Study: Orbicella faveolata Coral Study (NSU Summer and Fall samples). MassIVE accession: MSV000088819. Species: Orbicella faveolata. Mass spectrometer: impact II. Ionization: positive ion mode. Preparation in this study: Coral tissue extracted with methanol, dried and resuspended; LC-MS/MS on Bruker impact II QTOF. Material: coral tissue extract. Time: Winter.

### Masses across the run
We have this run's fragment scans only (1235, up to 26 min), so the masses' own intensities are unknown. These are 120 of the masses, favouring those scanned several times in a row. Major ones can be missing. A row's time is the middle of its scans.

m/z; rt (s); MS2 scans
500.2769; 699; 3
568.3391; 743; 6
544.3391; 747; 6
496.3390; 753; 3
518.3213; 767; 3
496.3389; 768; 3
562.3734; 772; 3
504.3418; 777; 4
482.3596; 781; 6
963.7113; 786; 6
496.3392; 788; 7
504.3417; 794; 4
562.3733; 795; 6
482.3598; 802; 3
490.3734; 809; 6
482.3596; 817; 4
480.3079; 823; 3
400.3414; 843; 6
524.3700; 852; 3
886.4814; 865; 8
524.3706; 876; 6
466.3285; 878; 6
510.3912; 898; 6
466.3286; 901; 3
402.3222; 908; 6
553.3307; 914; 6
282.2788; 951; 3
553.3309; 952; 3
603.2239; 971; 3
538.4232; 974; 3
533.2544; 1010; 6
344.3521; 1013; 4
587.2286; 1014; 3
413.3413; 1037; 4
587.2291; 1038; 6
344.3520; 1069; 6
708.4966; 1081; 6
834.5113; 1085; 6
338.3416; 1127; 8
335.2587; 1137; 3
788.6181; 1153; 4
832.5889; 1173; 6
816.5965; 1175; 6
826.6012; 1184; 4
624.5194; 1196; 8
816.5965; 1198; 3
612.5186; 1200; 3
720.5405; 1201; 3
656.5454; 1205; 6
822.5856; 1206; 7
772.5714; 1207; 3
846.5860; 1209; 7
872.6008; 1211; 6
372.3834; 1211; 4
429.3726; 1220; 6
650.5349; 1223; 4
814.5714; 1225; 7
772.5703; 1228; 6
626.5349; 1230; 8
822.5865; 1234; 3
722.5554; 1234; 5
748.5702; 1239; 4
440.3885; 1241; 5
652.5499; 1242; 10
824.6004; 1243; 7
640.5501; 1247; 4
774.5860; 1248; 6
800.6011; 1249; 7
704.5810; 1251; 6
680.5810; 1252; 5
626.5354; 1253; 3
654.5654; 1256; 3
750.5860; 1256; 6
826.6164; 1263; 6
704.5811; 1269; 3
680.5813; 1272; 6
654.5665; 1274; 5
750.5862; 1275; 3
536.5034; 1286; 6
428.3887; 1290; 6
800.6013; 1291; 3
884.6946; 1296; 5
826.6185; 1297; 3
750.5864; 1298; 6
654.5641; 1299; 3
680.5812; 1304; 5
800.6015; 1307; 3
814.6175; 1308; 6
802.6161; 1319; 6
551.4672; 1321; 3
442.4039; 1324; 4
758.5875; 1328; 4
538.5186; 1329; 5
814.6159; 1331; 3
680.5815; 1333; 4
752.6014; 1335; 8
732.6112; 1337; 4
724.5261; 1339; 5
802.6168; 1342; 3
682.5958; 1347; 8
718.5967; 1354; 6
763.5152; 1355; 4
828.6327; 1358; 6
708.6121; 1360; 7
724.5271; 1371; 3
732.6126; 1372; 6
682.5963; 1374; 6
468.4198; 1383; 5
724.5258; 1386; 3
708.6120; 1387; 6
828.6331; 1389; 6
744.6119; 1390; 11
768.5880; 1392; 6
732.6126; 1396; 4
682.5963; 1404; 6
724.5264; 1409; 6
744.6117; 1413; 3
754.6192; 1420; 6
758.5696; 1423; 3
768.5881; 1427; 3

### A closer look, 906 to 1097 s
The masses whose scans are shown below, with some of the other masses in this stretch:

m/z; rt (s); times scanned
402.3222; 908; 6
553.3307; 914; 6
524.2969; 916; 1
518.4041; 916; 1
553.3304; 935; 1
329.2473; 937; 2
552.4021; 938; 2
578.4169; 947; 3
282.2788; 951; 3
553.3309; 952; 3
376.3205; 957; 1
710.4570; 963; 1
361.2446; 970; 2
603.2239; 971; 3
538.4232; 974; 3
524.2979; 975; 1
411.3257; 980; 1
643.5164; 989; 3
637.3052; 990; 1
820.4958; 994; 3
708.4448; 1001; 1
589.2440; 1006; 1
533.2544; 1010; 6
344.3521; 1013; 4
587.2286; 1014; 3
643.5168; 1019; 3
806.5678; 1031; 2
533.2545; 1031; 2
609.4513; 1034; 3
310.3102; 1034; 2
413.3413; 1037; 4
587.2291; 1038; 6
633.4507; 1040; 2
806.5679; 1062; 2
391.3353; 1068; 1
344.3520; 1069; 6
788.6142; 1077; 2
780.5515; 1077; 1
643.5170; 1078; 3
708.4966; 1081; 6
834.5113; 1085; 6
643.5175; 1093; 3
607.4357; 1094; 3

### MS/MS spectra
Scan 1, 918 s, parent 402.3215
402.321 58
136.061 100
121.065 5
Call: Ion C23H40N5O+, likely [M+H]+ of C23H39N5O; structure open.
Peak assignments:
- m/z 402.321 C23H40N5O+ precursor
- m/z 136.061 C5H6N5+
- m/z 121.065 C8H9O+

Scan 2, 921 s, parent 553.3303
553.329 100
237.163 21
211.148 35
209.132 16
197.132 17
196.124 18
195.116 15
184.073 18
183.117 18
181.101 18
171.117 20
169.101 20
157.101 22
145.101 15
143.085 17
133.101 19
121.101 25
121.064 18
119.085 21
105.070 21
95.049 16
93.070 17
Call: Tentative formulas, best first: C37H45O4+, score 0.77. Top candidate: [M+H]+ of C37H44O4. Under C37H45O4+: peaks explained: 237.163 C18H21+, 211.148 C16H19+, 209.132 C16H17+, 197.132 C15H17+, 195.116 C15H15+, 183.117 C14H15+, 181.101 C14H13+, 171.117 C13H15+, 169.101 C13H13+, 157.101 C12H13+, 145.101 C11H13+, 143.085 C11H11+, 133.101 C10H13+, 121.101 C9H13+, 121.064 C8H9O+, 119.085 C9H11+, 105.070 C8H9+, 95.049 C6H7O+, 93.070 C7H9+. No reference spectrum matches.

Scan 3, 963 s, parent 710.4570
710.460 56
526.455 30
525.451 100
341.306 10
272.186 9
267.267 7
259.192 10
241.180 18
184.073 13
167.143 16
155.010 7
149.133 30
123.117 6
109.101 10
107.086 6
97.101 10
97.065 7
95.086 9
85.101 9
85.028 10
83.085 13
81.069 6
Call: Tentatively the lipid PS 29:0;O (C35H68NO11P, [M+H]+).
Peak assignments:
- m/z 710.460 C35H69NO11P+ precursor
- m/z 525.451 C32H61O5+
- m/z 341.306 C21H41O3+
- m/z 272.186 C14H26NO4+
- m/z 267.267 C18H35O+
- m/z 241.180 C14H25O3+
- m/z 167.143 C11H19O+
- m/z 155.010 C3H8O5P+
- m/z 149.133 C11H17+
- m/z 123.117 C9H15+
- m/z 109.101 C8H13+
- m/z 107.086 C8H11+
- m/z 97.101 C7H13+
- m/z 97.065 C6H9O+
- m/z 95.086 C7H11+
- m/z 85.101 C6H13+
- m/z 85.028 C4H5O2+
- m/z 83.085 C6H11+
- m/z 81.069 C6H9+

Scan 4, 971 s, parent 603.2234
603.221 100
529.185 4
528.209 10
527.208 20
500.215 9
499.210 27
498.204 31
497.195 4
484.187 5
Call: Best ion formula, uncertain: C35H31N4O6+.
Peak assignments:
- m/z 603.221 C35H31N4O6+ precursor
- m/z 529.185 C32H25N4O4+
- m/z 527.208 C33H27N4O3+
- m/z 484.187 C28H26N3O5+
Possible structures for C35H30N4O6 [M+H]+ (probability):
- C=CC1=C(C)C2=NC1=CC1=C(C)C3=C(O)C(O)(C(=O)OC)C(=C4N=C(C=c5[nH]c(c(C=C)c5C)=C2)C(C)=C4C=CC(=O)O)C3=N1 (46%)
- none of these (54%)

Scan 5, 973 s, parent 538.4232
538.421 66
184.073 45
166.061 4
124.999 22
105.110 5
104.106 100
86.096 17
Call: Ion C28H61NO6P+, likely [M+H]+ of C28H60NO6P; structure open. Class: Glycerophospholipids.
Peak assignments:
- m/z 538.421 C28H61NO6P+ precursor
- m/z 124.999 C2H6O4P+
- m/z 104.106 C5H14NO+
- m/z 86.096 C5H12N+

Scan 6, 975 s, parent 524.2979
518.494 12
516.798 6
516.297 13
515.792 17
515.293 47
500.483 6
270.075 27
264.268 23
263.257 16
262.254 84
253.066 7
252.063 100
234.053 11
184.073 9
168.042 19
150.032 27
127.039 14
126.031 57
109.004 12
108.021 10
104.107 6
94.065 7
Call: Tentatively the lipid PC 16:1;O (C24H46NO9P, [M+H]+). This spectrum alone may not be enough to confirm it.
Peak assignments:
- m/z 264.268 C18H34N+
- m/z 262.254 C18H32N+
- m/z 252.063 C8H15NO6P+
- m/z 234.053 C8H13NO5P+
- m/z 168.042 C4H11NO4P+
- m/z 150.032 C4H9NO3P+
- m/z 127.039 C6H7O3+
- m/z 126.031 C2H9NO3P+
- m/z 109.004 C2H6O3P+
- m/z 104.107 C5H14NO+
- m/z 94.065 C6H8N+

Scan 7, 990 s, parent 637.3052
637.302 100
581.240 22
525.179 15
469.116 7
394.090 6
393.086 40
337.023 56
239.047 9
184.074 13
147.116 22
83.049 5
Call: [M+H]+ of C33H50O8P2; best candidate, uncertain: CC(C)(C)c1ccc(OP2(=O)OCC3(CO2)COP(=O)(Oc2ccc(C(C)(C)C)cc2C(C)(C)C)OC3)c(C(C)(C)C)c1.
Peak assignments:
- m/z 637.302 C33H51O8P2+ precursor
- m/z 581.240 C29H43O8P2+
- m/z 525.179 C25H35O8P2+
- m/z 469.116 C21H27O8P2+
- m/z 393.086 C15H23O8P2+
- m/z 337.023 C11H15O8P2+
- m/z 239.047 C11H12O4P+
- m/z 147.116 C11H15+
- m/z 83.049 C5H7O+
Possible structures for C33H50O8P2 [M+H]+ (probability):
- CC(C)(C)c1ccc(OP2(=O)OCC3(CO2)COP(=O)(Oc2ccc(C(C)(C)C)cc2C(C)(C)C)OC3)c(C(C)(C)C)c1 (63%)
- none of these (37%)

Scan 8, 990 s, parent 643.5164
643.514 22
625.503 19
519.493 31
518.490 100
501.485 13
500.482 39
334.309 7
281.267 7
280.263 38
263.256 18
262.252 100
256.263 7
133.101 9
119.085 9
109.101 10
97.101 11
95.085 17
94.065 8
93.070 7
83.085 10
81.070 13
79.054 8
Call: Tentatively CCCCCCCCCC=CCCC=CC(O)C(COP(=O)(O)CCN)NC(=O)CCCCCCCCCCCCCCC or a related isomer (C36H71N2O5P, [M+H]+).
Peak assignments:
- m/z 643.514 C36H72N2O5P+ precursor
- m/z 625.503 C36H70N2O4P+
- m/z 518.490 C34H64NO2+
- m/z 500.482 C34H62NO+
- m/z 334.309 C22H40NO+
- m/z 280.263 C18H34NO+
- m/z 262.252 C18H32N+
- m/z 256.263 C16H34NO+
- m/z 133.101 C10H13+
- m/z 119.085 C9H11+
- m/z 109.101 C8H13+
- m/z 97.101 C7H13+
- m/z 95.085 C7H11+
- m/z 94.065 C6H8N+
- m/z 93.070 C7H9+
- m/z 83.085 C6H11+
- m/z 81.070 C6H9+
- m/z 79.054 C6H7+

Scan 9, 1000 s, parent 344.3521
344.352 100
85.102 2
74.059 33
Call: Ion C21H46NO2+, likely [M+H]+ of C21H45NO2; structure open.
Peak assignments:
- m/z 344.352 C21H46NO2+ precursor
- m/z 85.102 C6H13+
- m/z 74.059 C3H8NO+
Possible structures for C21H45NO2 [M+H]+ (probability):
- 1-amino-3-octadecoxypropan-2-ol, CCCCCCCCCCCCCCCCCCOCC(O)CN (11%)
- 2-amino-3-octadecoxypropan-1-ol, CCCCCCCCCCCCCCCCCCOCC(N)CO (4%)
- none of these (85%)

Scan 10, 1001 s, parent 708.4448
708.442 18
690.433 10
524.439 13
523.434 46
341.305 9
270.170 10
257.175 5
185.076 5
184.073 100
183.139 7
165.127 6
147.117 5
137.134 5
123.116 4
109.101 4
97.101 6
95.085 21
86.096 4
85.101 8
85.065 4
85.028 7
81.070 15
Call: Tentatively the lipid PS 29:1;O (C35H66NO11P, [M+H]+).
Peak assignments:
- m/z 708.442 C35H67NO11P+ precursor
- m/z 690.433 C35H65NO10P+
- m/z 523.434 C32H59O5+
- m/z 341.305 C21H41O3+
- m/z 270.170 C14H24NO4+
- m/z 257.175 C14H25O4+
- m/z 183.139 C11H19O2+
- m/z 165.127 C11H17O+
- m/z 147.117 C11H15+
- m/z 123.116 C9H15+
- m/z 109.101 C8H13+
- m/z 97.101 C7H13+
- m/z 95.085 C7H11+
- m/z 85.101 C6H13+
- m/z 85.065 C5H9O+
- m/z 85.028 C4H5O2+
- m/z 81.070 C6H9+

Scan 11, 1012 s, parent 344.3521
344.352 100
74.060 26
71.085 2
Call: Ion C21H46NO2+, likely [M+H]+ of C21H45NO2; structure open.
Peak assignments:
- m/z 344.352 C21H46NO2+ precursor
- m/z 74.060 C3H8NO+
- m/z 71.085 C5H11+
Possible structures for C21H45NO2 [M+H]+ (probability):
- 1-amino-3-octadecoxypropan-2-ol, CCCCCCCCCCCCCCCCCCOCC(O)CN (11%)
- 2-amino-3-octadecoxypropan-1-ol, CCCCCCCCCCCCCCCCCCOCC(N)CO (4%)
- none of these (85%)

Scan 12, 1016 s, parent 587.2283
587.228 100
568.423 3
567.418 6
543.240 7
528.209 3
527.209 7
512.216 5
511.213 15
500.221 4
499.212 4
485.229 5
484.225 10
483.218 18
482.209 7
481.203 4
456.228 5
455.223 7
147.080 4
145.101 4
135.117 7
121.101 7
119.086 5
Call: Best ion formula, uncertain: C35H31N4O5+.
Peak assignments:
- m/z 587.228 C35H31N4O5+ precursor
- m/z 543.240 C34H31N4O3+
- m/z 527.209 C33H27N4O3+
- m/z 511.213 C33H27N4O2+
- m/z 500.221 C34H30NO3+
- m/z 499.212 C32H27N4O2+
- m/z 456.228 C31H28N4+•
- m/z 147.080 C10H11O+
- m/z 145.101 C11H13+
- m/z 135.117 C10H15+
- m/z 121.101 C9H13+
- m/z 119.086 C9H11+
Possible structures for C35H30N4O5 [M+H]+ (probability):
- C=CC1=C(C)c2cc3[nH]c(cc4nc(c5c6[nH]c(cc1n2)c(C)c6C(=O)C5C(=O)OC)C(C=CC(=O)O)=C4C)c(C)c3C=C (11%)
- C=CC1=C(C)c2cc3[nH]c(cc4nc(c5c6[nH]c(cc1n2)c(C)c6C(=O)C5C(=O)OC)C(C=CC1OO1)=C4C)c(C)c3C=C (4%)
- none of these (85%)

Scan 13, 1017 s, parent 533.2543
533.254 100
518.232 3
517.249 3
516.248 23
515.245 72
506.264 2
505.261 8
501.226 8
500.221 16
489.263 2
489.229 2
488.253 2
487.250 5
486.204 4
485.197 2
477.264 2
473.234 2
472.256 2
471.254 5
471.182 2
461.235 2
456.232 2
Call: Ion C33H33N4O3+, likely [M+H]+ of C33H32N4O3; structure open. Class: Tetrapyrroles and derivatives.
Peak assignments:
- m/z 533.254 C33H33N4O3+ precursor
- m/z 515.245 C33H31N4O2+
- m/z 505.261 C32H33N4O2+
- m/z 500.221 C32H28N4O2+•
- m/z 487.250 C32H31N4O+
- m/z 471.254 C32H31N4+

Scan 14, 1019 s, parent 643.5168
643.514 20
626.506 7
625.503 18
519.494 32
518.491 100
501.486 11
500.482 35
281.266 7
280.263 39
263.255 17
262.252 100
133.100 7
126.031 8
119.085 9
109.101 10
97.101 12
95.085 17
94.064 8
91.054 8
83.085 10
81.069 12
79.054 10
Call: Ion C36H72N2O5P+, likely [M+H]+ of C36H71N2O5P; structure open.
Peak assignments:
- m/z 643.514 C36H72N2O5P+ precursor
- m/z 625.503 C36H70N2O4P+
- m/z 518.491 C34H64NO2+
- m/z 500.482 C34H62NO+
- m/z 280.263 C18H34NO+
- m/z 262.252 C18H32N+
- m/z 133.100 C10H13+
- m/z 126.031 C2H9NO3P+
- m/z 119.085 C9H11+
- m/z 109.101 C8H13+
- m/z 97.101 C7H13+
- m/z 95.085 C7H11+
- m/z 94.064 C6H8N+
- m/z 91.054 C7H7+
- m/z 83.085 C6H11+
- m/z 81.069 C6H9+
- m/z 79.054 C6H7+
Possible structures for C36H71N2O5P [M+H]+ (probability):
- CCCCCCCCCC=CCCC=CC(O)C(COP(=O)(O)CCN)NC(=O)CCCCCCCCCCCCCCC (56%)
- none of these (44%)

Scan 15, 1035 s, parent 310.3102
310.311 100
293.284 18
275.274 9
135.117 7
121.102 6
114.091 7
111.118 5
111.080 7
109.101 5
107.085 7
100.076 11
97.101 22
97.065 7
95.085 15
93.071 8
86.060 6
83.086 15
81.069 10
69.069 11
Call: Likely the lipid FA 20:1 amide (C20H39NO, [M+H]+).
Peak assignments:
- m/z 310.311 C20H40NO+ precursor
- m/z 293.284 C20H37O+
- m/z 275.274 C20H35+
- m/z 135.117 C10H15+
- m/z 121.102 C9H13+
- m/z 114.091 C6H12NO+
- m/z 111.118 C8H15+
- m/z 111.080 C7H11O+
- m/z 109.101 C8H13+
- m/z 107.085 C8H11+
- m/z 100.076 C5H10NO+
- m/z 97.101 C7H13+
- m/z 97.065 C6H9O+
- m/z 95.085 C7H11+
- m/z 93.071 C7H9+
- m/z 86.060 C4H8NO+
- m/z 83.086 C6H11+
- m/z 81.069 C6H9+
- m/z 69.069 C5H9+

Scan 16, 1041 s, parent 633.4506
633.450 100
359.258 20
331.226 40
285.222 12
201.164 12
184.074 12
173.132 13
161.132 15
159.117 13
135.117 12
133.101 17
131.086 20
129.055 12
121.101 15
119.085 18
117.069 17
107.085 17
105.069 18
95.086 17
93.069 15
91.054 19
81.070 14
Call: Best ion formula, uncertain: C41H61O5+.
Peak assignments:
- m/z 633.450 C41H61O5+ precursor
- m/z 359.258 C23H35O3+
- m/z 331.226 C21H31O3+
- m/z 285.222 C20H29O+
- m/z 201.164 C15H21+
- m/z 173.132 C13H17+
- m/z 161.132 C12H17+
- m/z 159.117 C12H15+
- m/z 135.117 C10H15+
- m/z 133.101 C10H13+
- m/z 131.086 C10H11+
- m/z 129.055 C6H9O3+
- m/z 121.101 C9H13+
- m/z 119.085 C9H11+
- m/z 117.069 C9H9+
- m/z 107.085 C8H11+
- m/z 105.069 C8H9+
- m/z 95.086 C7H11+
- m/z 93.069 C7H9+
- m/z 91.054 C7H7+
- m/z 81.070 C6H9+

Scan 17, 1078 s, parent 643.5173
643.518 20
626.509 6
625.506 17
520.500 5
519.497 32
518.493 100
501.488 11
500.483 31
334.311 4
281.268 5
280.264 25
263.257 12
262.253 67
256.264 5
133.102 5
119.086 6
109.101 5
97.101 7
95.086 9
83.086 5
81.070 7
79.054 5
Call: Ion C36H72N2O5P+, likely [M+H]+ of C36H71N2O5P; structure open.
Peak assignments:
- m/z 643.518 C36H72N2O5P+ precursor
- m/z 625.506 C36H70N2O4P+
- m/z 518.493 C34H64NO2+
- m/z 500.483 C34H62NO+
- m/z 334.311 C22H40NO+
- m/z 280.264 C18H34NO+
- m/z 262.253 C18H32N+
- m/z 256.264 C16H34NO+
- m/z 133.102 C10H13+
- m/z 119.086 C9H11+
- m/z 109.101 C8H13+
- m/z 97.101 C7H13+
- m/z 95.086 C7H11+
- m/z 83.086 C6H11+
- m/z 81.070 C6H9+
- m/z 79.054 C6H7+
Possible structures for C36H71N2O5P [M+H]+ (probability):
- CCCCCCCCCC=CCCC=CC(O)C(COP(=O)(O)CCN)NC(=O)CCCCCCCCCCCCCCC (56%)
- none of these (44%)

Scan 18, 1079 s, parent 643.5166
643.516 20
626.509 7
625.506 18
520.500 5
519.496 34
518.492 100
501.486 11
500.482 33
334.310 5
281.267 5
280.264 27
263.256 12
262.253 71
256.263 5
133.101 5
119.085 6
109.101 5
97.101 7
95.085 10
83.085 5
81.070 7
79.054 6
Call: Ion C36H72N2O5P+, likely [M+H]+ of C36H71N2O5P; structure open.
Peak assignments:
- m/z 643.516 C36H72N2O5P+ precursor
- m/z 625.506 C36H70N2O4P+
- m/z 518.492 C34H64NO2+
- m/z 500.482 C34H62NO+
- m/z 334.310 C22H40NO+
- m/z 280.264 C18H34NO+
- m/z 262.253 C18H32N+
- m/z 256.263 C16H34NO+
- m/z 133.101 C10H13+
- m/z 119.085 C9H11+
- m/z 109.101 C8H13+
- m/z 97.101 C7H13+
- m/z 95.085 C7H11+
- m/z 83.085 C6H11+
- m/z 81.070 C6H9+
- m/z 79.054 C6H7+
Possible structures for C36H71N2O5P [M+H]+ (probability):
- CCCCCCCCCC=CCCC=CC(O)C(COP(=O)(O)CCN)NC(=O)CCCCCCCCCCCCCCC (56%)
- none of these (44%)

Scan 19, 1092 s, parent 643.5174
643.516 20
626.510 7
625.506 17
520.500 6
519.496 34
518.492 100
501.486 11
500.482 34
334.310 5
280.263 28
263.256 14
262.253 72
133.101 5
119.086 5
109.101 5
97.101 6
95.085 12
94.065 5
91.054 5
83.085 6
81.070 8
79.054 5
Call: Ion C36H72N2O5P+, likely [M+H]+ of C36H71N2O5P; structure open.
Peak assignments:
- m/z 643.516 C36H72N2O5P+ precursor
- m/z 625.506 C36H70N2O4P+
- m/z 518.492 C34H64NO2+
- m/z 500.482 C34H62NO+
- m/z 334.310 C22H40NO+
- m/z 280.263 C18H34NO+
- m/z 262.253 C18H32N+
- m/z 133.101 C10H13+
- m/z 119.086 C9H11+
- m/z 109.101 C8H13+
- m/z 97.101 C7H13+
- m/z 95.085 C7H11+
- m/z 94.065 C6H8N+
- m/z 91.054 C7H7+
- m/z 83.085 C6H11+
- m/z 81.070 C6H9+
- m/z 79.054 C6H7+
Possible structures for C36H71N2O5P [M+H]+ (probability):
- CCCCCCCCCC=CCCC=CC(O)C(COP(=O)(O)CCN)NC(=O)CCCCCCCCCCCCCCC (56%)
- none of these (44%)

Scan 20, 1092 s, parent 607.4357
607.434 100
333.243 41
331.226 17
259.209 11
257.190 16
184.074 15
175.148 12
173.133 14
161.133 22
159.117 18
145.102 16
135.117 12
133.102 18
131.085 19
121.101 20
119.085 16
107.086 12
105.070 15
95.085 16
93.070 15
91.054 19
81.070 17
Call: Tentative formulas, best first: C39H59O5+, score 0.63. Top candidate: [M+H]+ of C39H58O5. Under C39H59O5+: assigned product ions: 333.243 C21H33O3+, 331.226 C21H31O3+, 257.190 C18H25O+, 175.148 C13H19+, 173.133 C13H17+, 161.133 C12H17+, 159.117 C12H15+, 145.102 C11H13+, 135.117 C10H15+, 133.102 C10H13+, 131.085 C10H11+, 121.101 C9H13+, 119.085 C9H11+, 107.086 C8H11+, 105.070 C8H9+, 95.085 C7H11+, 93.070 C7H9+, 91.054 C7H7+, 81.070 C6H9+. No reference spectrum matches.

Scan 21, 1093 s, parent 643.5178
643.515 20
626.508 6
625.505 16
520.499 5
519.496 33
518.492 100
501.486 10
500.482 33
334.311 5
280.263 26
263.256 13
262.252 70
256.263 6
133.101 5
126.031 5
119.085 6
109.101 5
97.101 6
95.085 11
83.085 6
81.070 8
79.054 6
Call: Ion C36H72N2O5P+, likely [M+H]+ of C36H71N2O5P; structure open.
Peak assignments:
- m/z 643.515 C36H72N2O5P+ precursor
- m/z 625.505 C36H70N2O4P+
- m/z 518.492 C34H64NO2+
- m/z 500.482 C34H62NO+
- m/z 334.311 C22H40NO+
- m/z 280.263 C18H34NO+
- m/z 262.252 C18H32N+
- m/z 256.263 C16H34NO+
- m/z 133.101 C10H13+
- m/z 126.031 C2H9NO3P+
- m/z 119.085 C9H11+
- m/z 109.101 C8H13+
- m/z 97.101 C7H13+
- m/z 95.085 C7H11+
- m/z 83.085 C6H11+
- m/z 81.070 C6H9+
- m/z 79.054 C6H7+
Possible structures for C36H71N2O5P [M+H]+ (probability):
- CCCCCCCCCC=CCCC=CC(O)C(COP(=O)(O)CCN)NC(=O)CCCCCCCCCCCCCCC (56%)
- none of these (44%)

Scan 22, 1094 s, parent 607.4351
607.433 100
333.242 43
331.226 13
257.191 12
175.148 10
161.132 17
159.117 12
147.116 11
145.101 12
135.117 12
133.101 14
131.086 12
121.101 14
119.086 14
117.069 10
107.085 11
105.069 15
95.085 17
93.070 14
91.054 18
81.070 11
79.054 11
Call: Best ion formula, uncertain: C39H59O5+.
Peak assignments:
- m/z 607.433 C39H59O5+ precursor
- m/z 333.242 C21H33O3+
- m/z 331.226 C21H31O3+
- m/z 257.191 C18H25O+
- m/z 175.148 C13H19+
- m/z 161.132 C12H17+
- m/z 159.117 C12H15+
- m/z 147.116 C11H15+
- m/z 145.101 C11H13+
- m/z 135.117 C10H15+
- m/z 133.101 C10H13+
- m/z 131.086 C10H11+
- m/z 121.101 C9H13+
- m/z 119.086 C9H11+
- m/z 117.069 C9H9+
- m/z 107.085 C8H11+
- m/z 105.069 C8H9+
- m/z 95.085 C7H11+
- m/z 93.070 C7H9+
- m/z 91.054 C7H7+
- m/z 81.070 C6H9+
- m/z 79.054 C6H7+

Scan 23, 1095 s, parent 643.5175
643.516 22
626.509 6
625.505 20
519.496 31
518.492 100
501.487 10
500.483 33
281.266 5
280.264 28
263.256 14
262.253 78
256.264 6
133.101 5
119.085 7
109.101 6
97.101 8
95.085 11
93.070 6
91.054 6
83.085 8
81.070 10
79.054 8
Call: Ion C36H72N2O5P+, likely [M+H]+ of C36H71N2O5P; structure open.
Peak assignments:
- m/z 643.516 C36H72N2O5P+ precursor
- m/z 625.505 C36H70N2O4P+
- m/z 518.492 C34H64NO2+
- m/z 500.483 C34H62NO+
- m/z 280.264 C18H34NO+
- m/z 262.253 C18H32N+
- m/z 256.264 C16H34NO+
- m/z 133.101 C10H13+
- m/z 119.085 C9H11+
- m/z 109.101 C8H13+
- m/z 97.101 C7H13+
- m/z 95.085 C7H11+
- m/z 93.070 C7H9+
- m/z 91.054 C7H7+
- m/z 83.085 C6H11+
- m/z 81.070 C6H9+
- m/z 79.054 C6H7+
Possible structures for C36H71N2O5P [M+H]+ (probability):
- CCCCCCCCCC=CCCC=CC(O)C(COP(=O)(O)CCN)NC(=O)CCCCCCCCCCCCCCC (56%)
- none of these (44%)

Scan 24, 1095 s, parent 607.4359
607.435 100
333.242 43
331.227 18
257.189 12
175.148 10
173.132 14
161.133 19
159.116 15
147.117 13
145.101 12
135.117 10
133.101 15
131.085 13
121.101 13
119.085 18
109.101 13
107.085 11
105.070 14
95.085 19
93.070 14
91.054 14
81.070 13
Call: Best ion formula, uncertain: C39H59O5+.
Peak assignments:
- m/z 607.435 C39H59O5+ precursor
- m/z 333.242 C21H33O3+
- m/z 331.227 C21H31O3+
- m/z 257.189 C18H25O+
- m/z 175.148 C13H19+
- m/z 173.132 C13H17+
- m/z 161.133 C12H17+
- m/z 159.116 C12H15+
- m/z 147.117 C11H15+
- m/z 145.101 C11H13+
- m/z 135.117 C10H15+
- m/z 133.101 C10H13+
- m/z 131.085 C10H11+
- m/z 121.101 C9H13+
- m/z 119.085 C9H11+
- m/z 109.101 C8H13+
- m/z 107.085 C8H11+
- m/z 105.070 C8H9+
- m/z 95.085 C7H11+
- m/z 93.070 C7H9+
- m/z 91.054 C7H7+
- m/z 81.070 C6H9+

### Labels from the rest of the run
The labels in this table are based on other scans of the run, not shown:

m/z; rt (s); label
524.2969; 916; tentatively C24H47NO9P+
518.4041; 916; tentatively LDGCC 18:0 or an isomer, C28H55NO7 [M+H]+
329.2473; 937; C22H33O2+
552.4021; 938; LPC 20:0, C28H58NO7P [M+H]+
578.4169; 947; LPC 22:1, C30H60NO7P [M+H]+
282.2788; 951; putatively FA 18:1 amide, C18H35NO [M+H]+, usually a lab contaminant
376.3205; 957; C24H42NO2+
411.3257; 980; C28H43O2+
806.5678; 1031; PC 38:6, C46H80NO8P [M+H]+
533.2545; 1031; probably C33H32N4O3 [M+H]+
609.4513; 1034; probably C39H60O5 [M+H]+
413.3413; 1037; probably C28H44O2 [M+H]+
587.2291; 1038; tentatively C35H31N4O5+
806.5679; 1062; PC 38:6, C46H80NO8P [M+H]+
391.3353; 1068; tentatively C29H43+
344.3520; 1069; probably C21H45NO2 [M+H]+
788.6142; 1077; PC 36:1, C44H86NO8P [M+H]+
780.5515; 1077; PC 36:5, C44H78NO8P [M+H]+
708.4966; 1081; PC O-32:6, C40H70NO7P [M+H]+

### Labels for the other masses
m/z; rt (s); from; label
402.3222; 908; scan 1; probably C23H39N5O [M+H]+
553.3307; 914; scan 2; unassigned
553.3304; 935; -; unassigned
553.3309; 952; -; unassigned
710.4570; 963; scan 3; tentatively PS 29:0;O, C35H68NO11P [M+H]+
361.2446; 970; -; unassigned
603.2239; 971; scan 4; tentatively C35H31N4O6+
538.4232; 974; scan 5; probably C28H60NO6P [M+H]+
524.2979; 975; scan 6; tentatively PC 16:1;O, C24H46NO9P [M+H]+
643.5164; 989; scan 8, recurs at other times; tentatively CCCCCCCCCC=CCCC=CC(O)C(COP(=O)(O)CCN)NC(=O)CCCCCCCCCCCCCCC or an isomer, C36H71N2O5P [M+H]+ (perhaps background, or a peak's tail)
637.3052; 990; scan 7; tentatively CC(C)(C)c1ccc(OP2(=O)OCC3(CO2)COP(=O)(Oc2ccc(C(C)(C)C)cc2C(C)(C)C)OC3)c(C(C)(C)C)c1, C33H50O8P2 [M+H]+, usually a lab contaminant
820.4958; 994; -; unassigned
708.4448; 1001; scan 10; tentatively PS 29:1;O, C35H66NO11P [M+H]+
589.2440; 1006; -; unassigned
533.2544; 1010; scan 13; probably C33H32N4O3 [M+H]+
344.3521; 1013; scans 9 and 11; probably C21H45NO2 [M+H]+
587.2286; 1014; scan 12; tentatively C35H31N4O5+
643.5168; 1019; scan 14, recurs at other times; probably C36H71N2O5P [M+H]+ (perhaps background, or a peak's tail)
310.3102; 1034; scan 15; likely FA 20:1 amide, C20H39NO [M+H]+, usually a lab contaminant
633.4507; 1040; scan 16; tentatively C41H61O5+
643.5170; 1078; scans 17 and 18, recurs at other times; probably C36H71N2O5P [M+H]+ (perhaps background, or a peak's tail)
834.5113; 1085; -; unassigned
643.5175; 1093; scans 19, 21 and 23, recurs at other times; probably C36H71N2O5P [M+H]+ (perhaps background, or a peak's tail)
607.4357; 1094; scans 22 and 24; tentatively C39H59O5+